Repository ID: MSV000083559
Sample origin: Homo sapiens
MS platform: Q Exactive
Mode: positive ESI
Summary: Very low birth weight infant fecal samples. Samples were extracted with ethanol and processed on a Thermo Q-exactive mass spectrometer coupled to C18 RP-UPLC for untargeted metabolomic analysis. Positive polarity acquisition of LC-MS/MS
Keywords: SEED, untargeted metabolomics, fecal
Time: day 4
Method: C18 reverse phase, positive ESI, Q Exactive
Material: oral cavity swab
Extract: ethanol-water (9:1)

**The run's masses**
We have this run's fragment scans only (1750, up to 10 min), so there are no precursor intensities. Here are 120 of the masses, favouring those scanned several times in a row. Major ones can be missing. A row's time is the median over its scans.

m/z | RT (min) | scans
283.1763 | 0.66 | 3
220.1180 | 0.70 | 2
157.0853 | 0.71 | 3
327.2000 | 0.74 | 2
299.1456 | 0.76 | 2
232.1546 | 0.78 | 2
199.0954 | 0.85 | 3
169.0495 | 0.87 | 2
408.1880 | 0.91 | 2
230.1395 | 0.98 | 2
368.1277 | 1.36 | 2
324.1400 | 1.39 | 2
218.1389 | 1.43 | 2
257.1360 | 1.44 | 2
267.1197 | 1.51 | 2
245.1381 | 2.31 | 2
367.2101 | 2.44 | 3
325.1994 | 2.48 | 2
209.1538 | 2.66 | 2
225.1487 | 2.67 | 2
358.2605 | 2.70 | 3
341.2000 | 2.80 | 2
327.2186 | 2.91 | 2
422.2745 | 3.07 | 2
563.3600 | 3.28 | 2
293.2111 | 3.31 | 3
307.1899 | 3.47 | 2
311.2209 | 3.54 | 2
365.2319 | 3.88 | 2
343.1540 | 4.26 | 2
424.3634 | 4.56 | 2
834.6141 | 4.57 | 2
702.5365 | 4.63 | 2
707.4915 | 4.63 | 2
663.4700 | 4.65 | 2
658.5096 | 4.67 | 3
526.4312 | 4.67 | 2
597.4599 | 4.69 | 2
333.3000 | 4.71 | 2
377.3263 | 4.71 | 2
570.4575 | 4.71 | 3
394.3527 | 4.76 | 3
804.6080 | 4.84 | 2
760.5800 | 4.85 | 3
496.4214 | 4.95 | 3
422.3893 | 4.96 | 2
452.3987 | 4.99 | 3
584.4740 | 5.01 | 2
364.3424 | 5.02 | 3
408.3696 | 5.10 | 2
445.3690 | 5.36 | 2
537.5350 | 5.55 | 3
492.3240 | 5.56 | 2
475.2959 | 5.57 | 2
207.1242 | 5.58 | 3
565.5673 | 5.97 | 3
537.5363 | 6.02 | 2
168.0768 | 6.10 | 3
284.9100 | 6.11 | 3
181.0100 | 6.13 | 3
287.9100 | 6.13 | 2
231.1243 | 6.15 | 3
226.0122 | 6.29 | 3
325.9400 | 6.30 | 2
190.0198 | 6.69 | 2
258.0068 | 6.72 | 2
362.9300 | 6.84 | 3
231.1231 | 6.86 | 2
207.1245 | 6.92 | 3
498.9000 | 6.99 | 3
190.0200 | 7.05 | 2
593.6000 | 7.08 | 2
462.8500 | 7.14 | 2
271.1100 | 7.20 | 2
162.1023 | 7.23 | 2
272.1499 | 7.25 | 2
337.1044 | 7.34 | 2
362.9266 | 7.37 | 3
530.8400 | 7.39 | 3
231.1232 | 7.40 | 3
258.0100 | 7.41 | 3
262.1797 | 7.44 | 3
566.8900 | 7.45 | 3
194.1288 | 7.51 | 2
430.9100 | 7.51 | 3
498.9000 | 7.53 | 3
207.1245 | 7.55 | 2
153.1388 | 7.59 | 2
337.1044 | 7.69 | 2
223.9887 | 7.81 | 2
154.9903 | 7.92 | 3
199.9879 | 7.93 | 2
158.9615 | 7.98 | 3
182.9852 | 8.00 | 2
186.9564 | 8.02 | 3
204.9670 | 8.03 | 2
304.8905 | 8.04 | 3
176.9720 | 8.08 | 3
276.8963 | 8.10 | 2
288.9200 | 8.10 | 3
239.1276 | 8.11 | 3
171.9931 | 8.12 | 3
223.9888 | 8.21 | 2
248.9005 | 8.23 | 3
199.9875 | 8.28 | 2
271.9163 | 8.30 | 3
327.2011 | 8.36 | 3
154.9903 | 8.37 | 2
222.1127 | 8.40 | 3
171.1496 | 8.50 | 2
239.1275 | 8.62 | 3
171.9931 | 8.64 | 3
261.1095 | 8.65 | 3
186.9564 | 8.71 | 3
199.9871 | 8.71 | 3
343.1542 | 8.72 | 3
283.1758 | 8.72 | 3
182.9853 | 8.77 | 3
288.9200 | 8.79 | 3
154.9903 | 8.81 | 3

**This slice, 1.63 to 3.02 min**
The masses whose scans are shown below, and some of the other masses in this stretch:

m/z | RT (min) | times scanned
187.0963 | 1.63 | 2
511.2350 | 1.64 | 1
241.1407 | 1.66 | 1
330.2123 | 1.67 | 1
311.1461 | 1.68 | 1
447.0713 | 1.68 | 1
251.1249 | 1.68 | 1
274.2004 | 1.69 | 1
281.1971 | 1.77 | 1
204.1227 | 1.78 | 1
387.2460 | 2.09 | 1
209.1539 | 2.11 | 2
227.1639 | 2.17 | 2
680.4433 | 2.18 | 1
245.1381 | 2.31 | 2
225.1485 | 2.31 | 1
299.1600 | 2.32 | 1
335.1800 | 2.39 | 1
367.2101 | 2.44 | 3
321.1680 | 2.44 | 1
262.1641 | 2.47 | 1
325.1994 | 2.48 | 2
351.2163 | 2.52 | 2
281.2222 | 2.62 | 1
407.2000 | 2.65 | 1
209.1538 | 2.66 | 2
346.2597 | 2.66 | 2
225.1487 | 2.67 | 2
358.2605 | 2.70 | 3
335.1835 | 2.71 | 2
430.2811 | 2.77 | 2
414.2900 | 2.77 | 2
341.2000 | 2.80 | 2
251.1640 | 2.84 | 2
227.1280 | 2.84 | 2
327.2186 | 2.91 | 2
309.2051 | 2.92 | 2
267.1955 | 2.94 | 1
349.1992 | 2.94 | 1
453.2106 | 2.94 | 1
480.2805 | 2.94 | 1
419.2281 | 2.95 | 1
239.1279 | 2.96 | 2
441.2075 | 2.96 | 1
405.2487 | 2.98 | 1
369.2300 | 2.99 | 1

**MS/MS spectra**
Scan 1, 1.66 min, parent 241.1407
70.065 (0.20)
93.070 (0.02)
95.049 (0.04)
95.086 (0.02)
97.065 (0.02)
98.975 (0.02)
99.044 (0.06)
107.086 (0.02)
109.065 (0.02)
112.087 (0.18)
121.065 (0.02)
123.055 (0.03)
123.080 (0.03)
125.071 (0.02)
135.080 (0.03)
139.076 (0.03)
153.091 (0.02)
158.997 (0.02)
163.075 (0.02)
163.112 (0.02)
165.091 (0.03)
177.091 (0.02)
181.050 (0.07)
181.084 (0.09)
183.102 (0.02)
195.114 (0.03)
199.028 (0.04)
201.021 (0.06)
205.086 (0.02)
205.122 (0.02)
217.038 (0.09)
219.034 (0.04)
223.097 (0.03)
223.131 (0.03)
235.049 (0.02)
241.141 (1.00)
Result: Precursor loses H2O to 223.131.

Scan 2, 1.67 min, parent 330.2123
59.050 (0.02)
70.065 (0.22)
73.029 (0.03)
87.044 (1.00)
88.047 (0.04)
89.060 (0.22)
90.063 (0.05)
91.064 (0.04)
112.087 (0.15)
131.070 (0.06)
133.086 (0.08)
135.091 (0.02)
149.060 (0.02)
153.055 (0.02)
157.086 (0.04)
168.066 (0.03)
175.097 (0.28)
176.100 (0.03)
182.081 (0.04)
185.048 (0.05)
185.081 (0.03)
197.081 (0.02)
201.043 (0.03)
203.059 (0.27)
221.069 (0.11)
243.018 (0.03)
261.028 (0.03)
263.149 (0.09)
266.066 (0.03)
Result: Tentative composition C13H32NO8+. Another ion of the same compound would help confirm this.
Peak formulas, by exact mass:
  70.065: C4H8N+
  87.044: C4H7O2+
  89.060: C4H9O2+
  131.070: C6H11O3+
  133.086: C6H13O3+
  175.097: C8H15O4+
  263.149: C12H23O6+

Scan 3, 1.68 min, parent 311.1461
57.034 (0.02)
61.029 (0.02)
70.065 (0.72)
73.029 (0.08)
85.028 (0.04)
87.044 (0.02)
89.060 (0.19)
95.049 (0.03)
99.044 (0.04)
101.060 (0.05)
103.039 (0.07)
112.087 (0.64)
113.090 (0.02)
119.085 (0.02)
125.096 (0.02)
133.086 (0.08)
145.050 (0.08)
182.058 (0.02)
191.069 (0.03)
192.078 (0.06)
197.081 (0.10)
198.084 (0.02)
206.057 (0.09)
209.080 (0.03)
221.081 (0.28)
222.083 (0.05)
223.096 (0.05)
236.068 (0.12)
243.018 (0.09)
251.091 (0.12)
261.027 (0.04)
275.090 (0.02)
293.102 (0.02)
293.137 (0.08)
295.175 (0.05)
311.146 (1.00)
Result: Precursor loses H2O to 293.137. Fragments with one fitting formula: 103.039 C4H7O3+, 89.060 C4H9O2+, 85.028 C4H5O2+, 73.029 C3H5O2+, 70.065 C4H8N+.

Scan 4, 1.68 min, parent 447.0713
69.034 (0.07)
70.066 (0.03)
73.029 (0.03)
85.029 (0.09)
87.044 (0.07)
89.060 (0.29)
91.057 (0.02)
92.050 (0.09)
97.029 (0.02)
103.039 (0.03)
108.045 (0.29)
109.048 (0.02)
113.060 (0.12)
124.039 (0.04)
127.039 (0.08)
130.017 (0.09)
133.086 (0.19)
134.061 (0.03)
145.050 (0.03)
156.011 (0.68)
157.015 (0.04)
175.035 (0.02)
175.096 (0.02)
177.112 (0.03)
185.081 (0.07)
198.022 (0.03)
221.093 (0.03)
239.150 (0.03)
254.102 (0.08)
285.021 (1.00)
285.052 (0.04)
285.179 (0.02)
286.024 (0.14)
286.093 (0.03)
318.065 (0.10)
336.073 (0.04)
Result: Precursor loses C6H10O5 to 285.021. Fragments with one fitting formula: 92.050 C6H6N+, 89.060 C4H9O2+, 87.044 C4H7O2+, 85.029 C4H5O2+.

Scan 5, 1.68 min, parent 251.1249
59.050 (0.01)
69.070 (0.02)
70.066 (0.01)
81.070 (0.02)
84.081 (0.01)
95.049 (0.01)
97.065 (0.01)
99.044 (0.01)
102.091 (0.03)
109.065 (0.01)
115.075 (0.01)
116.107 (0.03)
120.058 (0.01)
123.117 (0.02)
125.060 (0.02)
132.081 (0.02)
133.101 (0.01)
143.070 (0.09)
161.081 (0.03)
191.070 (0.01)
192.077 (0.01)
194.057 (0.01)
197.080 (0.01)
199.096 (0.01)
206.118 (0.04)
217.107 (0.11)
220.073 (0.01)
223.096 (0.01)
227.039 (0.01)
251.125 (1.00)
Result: C12H20NaO4+; most likely C12H20O4 as [M+Na]+. No structure assigned.

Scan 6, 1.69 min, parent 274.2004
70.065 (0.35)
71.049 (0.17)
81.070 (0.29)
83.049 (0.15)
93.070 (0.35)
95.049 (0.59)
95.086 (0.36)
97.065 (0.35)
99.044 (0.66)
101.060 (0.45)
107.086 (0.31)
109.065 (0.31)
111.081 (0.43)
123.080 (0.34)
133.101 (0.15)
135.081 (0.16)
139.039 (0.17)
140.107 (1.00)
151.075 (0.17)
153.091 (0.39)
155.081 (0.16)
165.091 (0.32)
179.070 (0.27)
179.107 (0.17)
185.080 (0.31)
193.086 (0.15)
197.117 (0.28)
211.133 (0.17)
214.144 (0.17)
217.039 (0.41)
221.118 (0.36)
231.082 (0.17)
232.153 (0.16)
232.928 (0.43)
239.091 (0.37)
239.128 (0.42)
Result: Composition C14H28NO4+; not identified further. A better scan would help confirm this.
Peak formulas, by exact mass:
  71.049: C4H7O+
  81.070: C6H9+
  83.049: C5H7O+
  93.070: C7H9+
  95.049: C6H7O+
  95.086: C7H11+
  97.065: C6H9O+
  99.044: C5H7O2+
  101.060: C5H9O2+
  107.086: C8H11+
  109.065: C7H9O+
  111.081: C7H11O+
  123.080: C8H11O+
  133.101: C10H13+
  135.081: C9H11O+
  139.039: C7H7O3+
  179.107: C11H15O2+
  197.117: C11H17O3+
  211.133: C12H19O3+
  214.144: C11H20NO3+ loss of C3H8O
  232.153: C11H22NO4+ loss of C3H6

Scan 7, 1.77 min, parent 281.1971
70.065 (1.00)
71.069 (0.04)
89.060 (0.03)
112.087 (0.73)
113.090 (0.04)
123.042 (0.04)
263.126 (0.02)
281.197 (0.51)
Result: Tentative composition C14H25N4O2+.
Peak formulas, by exact mass:
  70.065: C4H8N+
  112.087: C5H10N3+
  281.197: C14H25N4O2+ (precursor)

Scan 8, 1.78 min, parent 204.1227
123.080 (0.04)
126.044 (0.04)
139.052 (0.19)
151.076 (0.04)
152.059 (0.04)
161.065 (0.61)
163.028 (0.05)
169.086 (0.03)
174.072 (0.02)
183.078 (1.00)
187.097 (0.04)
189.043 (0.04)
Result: Composition C9H18NO4+; not identified further. A better scan would help confirm this. Much of the strong signal is not assigned to this ion.

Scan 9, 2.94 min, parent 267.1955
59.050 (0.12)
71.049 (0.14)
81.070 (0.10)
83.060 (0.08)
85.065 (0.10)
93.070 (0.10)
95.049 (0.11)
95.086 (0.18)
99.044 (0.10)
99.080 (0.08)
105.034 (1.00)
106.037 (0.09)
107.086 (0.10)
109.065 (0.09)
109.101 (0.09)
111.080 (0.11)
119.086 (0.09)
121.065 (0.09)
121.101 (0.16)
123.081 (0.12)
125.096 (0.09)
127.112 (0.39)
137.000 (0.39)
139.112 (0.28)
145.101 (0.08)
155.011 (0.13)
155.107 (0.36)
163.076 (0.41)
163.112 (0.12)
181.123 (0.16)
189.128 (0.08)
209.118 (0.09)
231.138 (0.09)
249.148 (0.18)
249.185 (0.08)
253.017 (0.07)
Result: C16H27O3+; most likely C16H26O3 as [M+H]+. No structure assigned.
Peak formulas, by exact mass:
  59.050: C3H7O+
  71.049: C4H7O+
  81.070: C6H9+
  85.065: C5H9O+
  93.070: C7H9+
  95.049: C6H7O+
  95.086: C7H11+
  99.044: C5H7O2+
  99.080: C6H11O+
  105.034: C7H5O+
  107.086: C8H11+
  109.065: C7H9O+
  109.101: C8H13+
  111.080: C7H11O+
  119.086: C9H11+
  121.065: C8H9O+
  121.101: C9H13+
  123.081: C8H11O+
  125.096: C8H13O+
  127.112: C8H15O+
  139.112: C9H15O+
  145.101: C11H13+
  155.107: C9H15O2+
  163.112: C11H15O+
  181.123: C11H17O2+ loss of C5H10O
  189.128: C13H17O+
  209.118: C12H17O3+ loss of C4H10
  249.185: C16H25O2+ loss of H2O

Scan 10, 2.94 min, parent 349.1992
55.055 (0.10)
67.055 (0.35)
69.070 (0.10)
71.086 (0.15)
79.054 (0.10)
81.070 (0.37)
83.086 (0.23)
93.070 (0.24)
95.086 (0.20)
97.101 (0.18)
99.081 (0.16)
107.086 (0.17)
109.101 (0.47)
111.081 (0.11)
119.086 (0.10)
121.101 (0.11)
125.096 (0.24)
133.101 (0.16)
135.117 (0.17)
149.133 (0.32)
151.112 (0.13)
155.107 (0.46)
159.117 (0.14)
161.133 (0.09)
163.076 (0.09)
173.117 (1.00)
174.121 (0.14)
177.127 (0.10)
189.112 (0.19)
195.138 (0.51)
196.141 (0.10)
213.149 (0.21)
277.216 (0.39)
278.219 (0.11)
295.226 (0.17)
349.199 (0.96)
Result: Tentative composition C18H30NaO5+.
Peak formulas, by exact mass:
  55.055: C4H7+
  67.055: C5H7+
  69.070: C5H9+
  71.086: C5H11+
  79.054: C6H7+
  81.070: C6H9+
  83.086: C6H11+
  93.070: C7H9+
  95.086: C7H11+
  97.101: C7H13+
  99.081: C6H11O+
  107.086: C8H11+
  109.101: C8H13+
  111.081: C7H11O+
  119.086: C9H11+
  121.101: C9H13+
  125.096: C8H13O+
  133.101: C10H13+
  135.117: C10H15+
  149.133: C11H17+
  151.112: C10H15O+
  155.107: C9H15O2+
  159.117: C12H15+
  161.133: C12H17+
  163.076: C10H11O2+
  173.117: C9H17O3+
  177.127: C12H17O+
  189.112: C9H17O4+
  195.138: C12H19O2+
  213.149: C12H21O3+
  349.199: C18H30NaO5+ (precursor)

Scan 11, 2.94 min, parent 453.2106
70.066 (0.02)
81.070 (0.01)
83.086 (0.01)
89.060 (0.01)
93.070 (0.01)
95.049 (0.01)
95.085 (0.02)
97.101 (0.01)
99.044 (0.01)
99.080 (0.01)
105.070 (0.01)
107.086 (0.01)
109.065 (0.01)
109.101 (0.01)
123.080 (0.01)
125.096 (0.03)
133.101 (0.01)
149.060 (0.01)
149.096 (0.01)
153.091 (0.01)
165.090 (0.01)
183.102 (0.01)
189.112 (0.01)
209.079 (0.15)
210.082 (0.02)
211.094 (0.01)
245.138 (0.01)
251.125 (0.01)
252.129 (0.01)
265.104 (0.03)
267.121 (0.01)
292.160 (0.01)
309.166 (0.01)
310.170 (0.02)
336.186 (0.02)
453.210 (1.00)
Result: Fragments with one fitting formula: 133.101 C10H13+, 109.101 C8H13+, 107.086 C8H11+, 105.070 C8H9+, 97.101 C7H13+, 95.085 C7H11+, 93.070 C7H9+, 89.060 C4H9O2+, 83.086 C6H11+, 81.070 C6H9+, 70.066 C4H8N+.

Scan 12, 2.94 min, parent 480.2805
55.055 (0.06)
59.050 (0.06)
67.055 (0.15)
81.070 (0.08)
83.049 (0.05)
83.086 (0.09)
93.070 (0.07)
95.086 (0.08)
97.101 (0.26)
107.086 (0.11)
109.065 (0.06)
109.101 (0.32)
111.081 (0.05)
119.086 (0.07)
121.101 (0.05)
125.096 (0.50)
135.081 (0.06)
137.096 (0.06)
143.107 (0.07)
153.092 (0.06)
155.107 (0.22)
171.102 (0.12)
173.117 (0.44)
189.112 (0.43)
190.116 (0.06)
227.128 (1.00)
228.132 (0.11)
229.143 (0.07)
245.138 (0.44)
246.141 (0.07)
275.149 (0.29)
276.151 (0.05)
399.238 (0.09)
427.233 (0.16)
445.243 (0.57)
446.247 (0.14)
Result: Tentative composition C22H42NO10+.
Peak formulas, by exact mass:
  55.055: C4H7+
  59.050: C3H7O+
  67.055: C5H7+
  81.070: C6H9+
  83.049: C5H7O+
  83.086: C6H11+
  93.070: C7H9+
  95.086: C7H11+
  97.101: C7H13+
  107.086: C8H11+
  109.065: C7H9O+
  109.101: C8H13+
  111.081: C7H11O+
  119.086: C9H11+
  121.101: C9H13+
  125.096: C8H13O+
  135.081: C9H11O+
  137.096: C9H13O+
  143.107: C8H15O2+
  153.092: C9H13O2+
  155.107: C9H15O2+
  171.102: C9H15O3+
  173.117: C9H17O3+
  189.112: C9H17O4+
  227.128: C12H19O4+
  229.143: C12H21O4+
  245.138: C12H21O5+
  275.149: C13H23O6+
  399.238: C21H35O7+
  427.233: C22H35O8+ loss of 2 H2O + NH3
  445.243: C22H37O9+ loss of H2O + NH3

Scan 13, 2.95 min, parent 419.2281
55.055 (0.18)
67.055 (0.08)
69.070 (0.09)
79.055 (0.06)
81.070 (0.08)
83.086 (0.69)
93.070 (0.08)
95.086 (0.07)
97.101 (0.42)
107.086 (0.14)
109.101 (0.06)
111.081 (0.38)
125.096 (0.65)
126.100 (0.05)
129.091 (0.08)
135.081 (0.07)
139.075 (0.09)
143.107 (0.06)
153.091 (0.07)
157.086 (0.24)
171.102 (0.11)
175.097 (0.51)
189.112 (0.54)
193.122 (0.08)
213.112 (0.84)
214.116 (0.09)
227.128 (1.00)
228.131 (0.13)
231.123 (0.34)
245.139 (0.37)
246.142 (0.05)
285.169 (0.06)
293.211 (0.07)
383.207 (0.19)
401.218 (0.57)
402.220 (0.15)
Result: Tentative composition C20H35O9+.
Peak formulas, by exact mass:
  55.055: C4H7+
  67.055: C5H7+
  69.070: C5H9+
  79.055: C6H7+
  81.070: C6H9+
  83.086: C6H11+
  93.070: C7H9+
  95.086: C7H11+
  97.101: C7H13+
  107.086: C8H11+
  109.101: C8H13+
  111.081: C7H11O+
  125.096: C8H13O+
  129.091: C7H13O2+
  135.081: C9H11O+
  139.075: C8H11O2+
  143.107: C8H15O2+
  153.091: C9H13O2+
  157.086: C8H13O3+
  171.102: C9H15O3+
  175.097: C8H15O4+
  189.112: C9H17O4+
  193.122: C12H17O2+
  213.112: C11H17O4+
  227.128: C12H19O4+
  231.123: C11H19O5+
  245.139: C12H21O5+
  285.169: C15H25O5+
  293.211: C18H29O3+
  383.207: C20H31O7+ loss of 2 H2O
  401.218: C20H33O8+ loss of H2O

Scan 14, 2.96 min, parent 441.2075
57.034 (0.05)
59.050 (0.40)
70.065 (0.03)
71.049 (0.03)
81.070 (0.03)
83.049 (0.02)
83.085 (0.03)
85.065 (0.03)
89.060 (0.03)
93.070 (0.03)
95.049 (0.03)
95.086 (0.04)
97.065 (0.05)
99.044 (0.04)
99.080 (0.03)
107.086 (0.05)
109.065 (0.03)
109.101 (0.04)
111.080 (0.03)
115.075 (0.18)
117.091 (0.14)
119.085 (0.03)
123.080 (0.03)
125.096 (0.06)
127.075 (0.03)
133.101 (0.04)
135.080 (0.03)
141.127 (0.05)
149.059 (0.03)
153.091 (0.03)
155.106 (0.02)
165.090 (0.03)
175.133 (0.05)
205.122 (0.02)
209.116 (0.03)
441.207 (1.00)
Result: C20H34NaO9+; most likely C20H34O9 as [M+Na]+. No structure assigned. A better scan would help confirm this.
Peak formulas, by exact mass:
  57.034: C3H5O+
  59.050: C3H7O+
  71.049: C4H7O+
  81.070: C6H9+
  83.049: C5H7O+
  83.085: C6H11+
  85.065: C5H9O+
  89.060: C4H9O2+
  93.070: C7H9+
  95.049: C6H7O+
  95.086: C7H11+
  97.065: C6H9O+
  99.044: C5H7O2+
  99.080: C6H11O+
  107.086: C8H11+
  109.065: C7H9O+
  109.101: C8H13+
  111.080: C7H11O+
  115.075: C6H11O2+
  117.091: C6H13O2+
  119.085: C9H11+
  123.080: C8H11O+
  125.096: C8H13O+
  127.075: C7H11O2+
  133.101: C10H13+
  135.080: C9H11O+
  141.127: C9H17O+
  149.059: C9H9O2+
  153.091: C9H13O2+
  155.106: C9H15O2+
  165.090: C10H13O2+
  175.133: C9H19O3+
  441.207: C20H34NaO9+ (precursor)

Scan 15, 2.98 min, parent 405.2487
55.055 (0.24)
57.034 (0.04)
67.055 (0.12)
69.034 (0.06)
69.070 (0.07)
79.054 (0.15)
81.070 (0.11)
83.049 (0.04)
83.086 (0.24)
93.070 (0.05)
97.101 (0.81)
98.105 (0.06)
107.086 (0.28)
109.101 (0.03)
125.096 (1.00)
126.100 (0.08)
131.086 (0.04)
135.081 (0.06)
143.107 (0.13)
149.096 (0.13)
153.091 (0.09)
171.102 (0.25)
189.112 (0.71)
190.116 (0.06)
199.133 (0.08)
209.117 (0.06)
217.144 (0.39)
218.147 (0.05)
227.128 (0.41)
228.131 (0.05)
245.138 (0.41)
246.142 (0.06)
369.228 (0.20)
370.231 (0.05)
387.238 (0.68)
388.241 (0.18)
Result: Tentative composition C20H37O8+.
Peak formulas, by exact mass:
  55.055: C4H7+
  67.055: C5H7+
  69.034: C4H5O+
  69.070: C5H9+
  79.054: C6H7+
  81.070: C6H9+
  83.086: C6H11+
  93.070: C7H9+
  97.101: C7H13+
  107.086: C8H11+
  125.096: C8H13O+
  131.086: C10H11+
  135.081: C9H11O+
  143.107: C8H15O2+
  149.096: C10H13O+
  153.091: C9H13O2+
  171.102: C9H15O3+
  189.112: C9H17O4+
  199.133: C11H19O3+
  209.117: C12H17O3+
  217.144: C11H21O4+
  227.128: C12H19O4+
  245.138: C12H21O5+
  369.228: C20H33O6+ loss of 2 H2O
  387.238: C20H35O7+ loss of H2O

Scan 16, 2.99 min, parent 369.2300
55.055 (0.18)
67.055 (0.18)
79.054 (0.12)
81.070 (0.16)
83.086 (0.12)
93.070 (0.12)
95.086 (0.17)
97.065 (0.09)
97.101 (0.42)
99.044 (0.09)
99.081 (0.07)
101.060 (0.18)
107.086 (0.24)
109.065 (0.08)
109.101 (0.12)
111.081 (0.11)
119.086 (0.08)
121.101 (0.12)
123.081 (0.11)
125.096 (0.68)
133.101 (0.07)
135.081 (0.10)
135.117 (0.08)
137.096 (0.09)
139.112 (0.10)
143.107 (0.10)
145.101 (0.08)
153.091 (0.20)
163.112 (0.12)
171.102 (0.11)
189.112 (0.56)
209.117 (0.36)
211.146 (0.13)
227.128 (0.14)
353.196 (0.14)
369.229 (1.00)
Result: Fragments with one fitting formula: 171.102 C9H15O3+, 145.101 C11H13+, 135.117 C10H15+, 133.101 C10H13+, 121.101 C9H13+, 119.086 C9H11+, 109.101 C8H13+, 107.086 C8H11+, 97.101 C7H13+, 95.086 C7H11+, 93.070 C7H9+, 83.086 C6H11+, 81.070 C6H9+, 79.054 C6H7+, 67.055 C5H7+, 55.055 C4H7+.

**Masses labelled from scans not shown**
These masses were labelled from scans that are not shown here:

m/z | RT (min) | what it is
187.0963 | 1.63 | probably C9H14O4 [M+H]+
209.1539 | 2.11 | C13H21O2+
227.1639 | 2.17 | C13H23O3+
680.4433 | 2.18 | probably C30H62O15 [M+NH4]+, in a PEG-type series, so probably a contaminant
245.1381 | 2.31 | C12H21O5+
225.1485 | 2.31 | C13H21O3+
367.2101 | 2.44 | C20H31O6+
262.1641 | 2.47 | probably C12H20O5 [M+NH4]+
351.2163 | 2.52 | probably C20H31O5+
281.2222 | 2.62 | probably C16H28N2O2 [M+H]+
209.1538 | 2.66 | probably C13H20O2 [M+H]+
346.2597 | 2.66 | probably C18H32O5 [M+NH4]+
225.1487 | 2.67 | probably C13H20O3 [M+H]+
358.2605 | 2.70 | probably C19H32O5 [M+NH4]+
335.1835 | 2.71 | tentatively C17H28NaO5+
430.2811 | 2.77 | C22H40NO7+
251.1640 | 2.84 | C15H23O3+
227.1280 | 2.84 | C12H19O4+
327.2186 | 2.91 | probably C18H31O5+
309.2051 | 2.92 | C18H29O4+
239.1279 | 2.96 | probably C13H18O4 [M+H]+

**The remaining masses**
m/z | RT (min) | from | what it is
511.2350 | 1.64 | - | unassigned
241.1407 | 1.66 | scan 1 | unassigned
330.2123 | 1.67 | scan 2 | tentatively C13H32NO8+
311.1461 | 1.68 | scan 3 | unassigned
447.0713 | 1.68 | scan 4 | unassigned
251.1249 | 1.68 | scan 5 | probably C12H20O4 [M+Na]+
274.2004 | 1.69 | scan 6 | probably C14H28NO4+
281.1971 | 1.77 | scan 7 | tentatively C14H25N4O2+
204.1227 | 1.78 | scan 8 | probably C9H18NO4+ (the spectrum may be mixed)
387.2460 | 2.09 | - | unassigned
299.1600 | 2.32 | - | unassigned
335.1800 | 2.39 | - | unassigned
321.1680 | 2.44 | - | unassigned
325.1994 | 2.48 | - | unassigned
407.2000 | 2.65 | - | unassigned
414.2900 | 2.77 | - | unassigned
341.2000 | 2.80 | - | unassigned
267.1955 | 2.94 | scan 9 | probably C16H26O3 [M+H]+
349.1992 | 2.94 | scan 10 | tentatively C18H30NaO5+
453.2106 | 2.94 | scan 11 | unassigned
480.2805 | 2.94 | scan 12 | tentatively C22H42NO10+
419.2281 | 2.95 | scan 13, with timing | probably [M+H]+ of the molecule that gives 441.2075 (C20H34O9)
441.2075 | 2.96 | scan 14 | probably C20H34O9 [M+Na]+
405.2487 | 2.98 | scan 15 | tentatively C20H37O8+
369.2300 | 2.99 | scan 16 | unassigned

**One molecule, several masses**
- At 2.96 min, 2 masses probably come from one molecule, C20H34O9: 441.2075 [M+Na]+ and 419.2281 [M+H]+.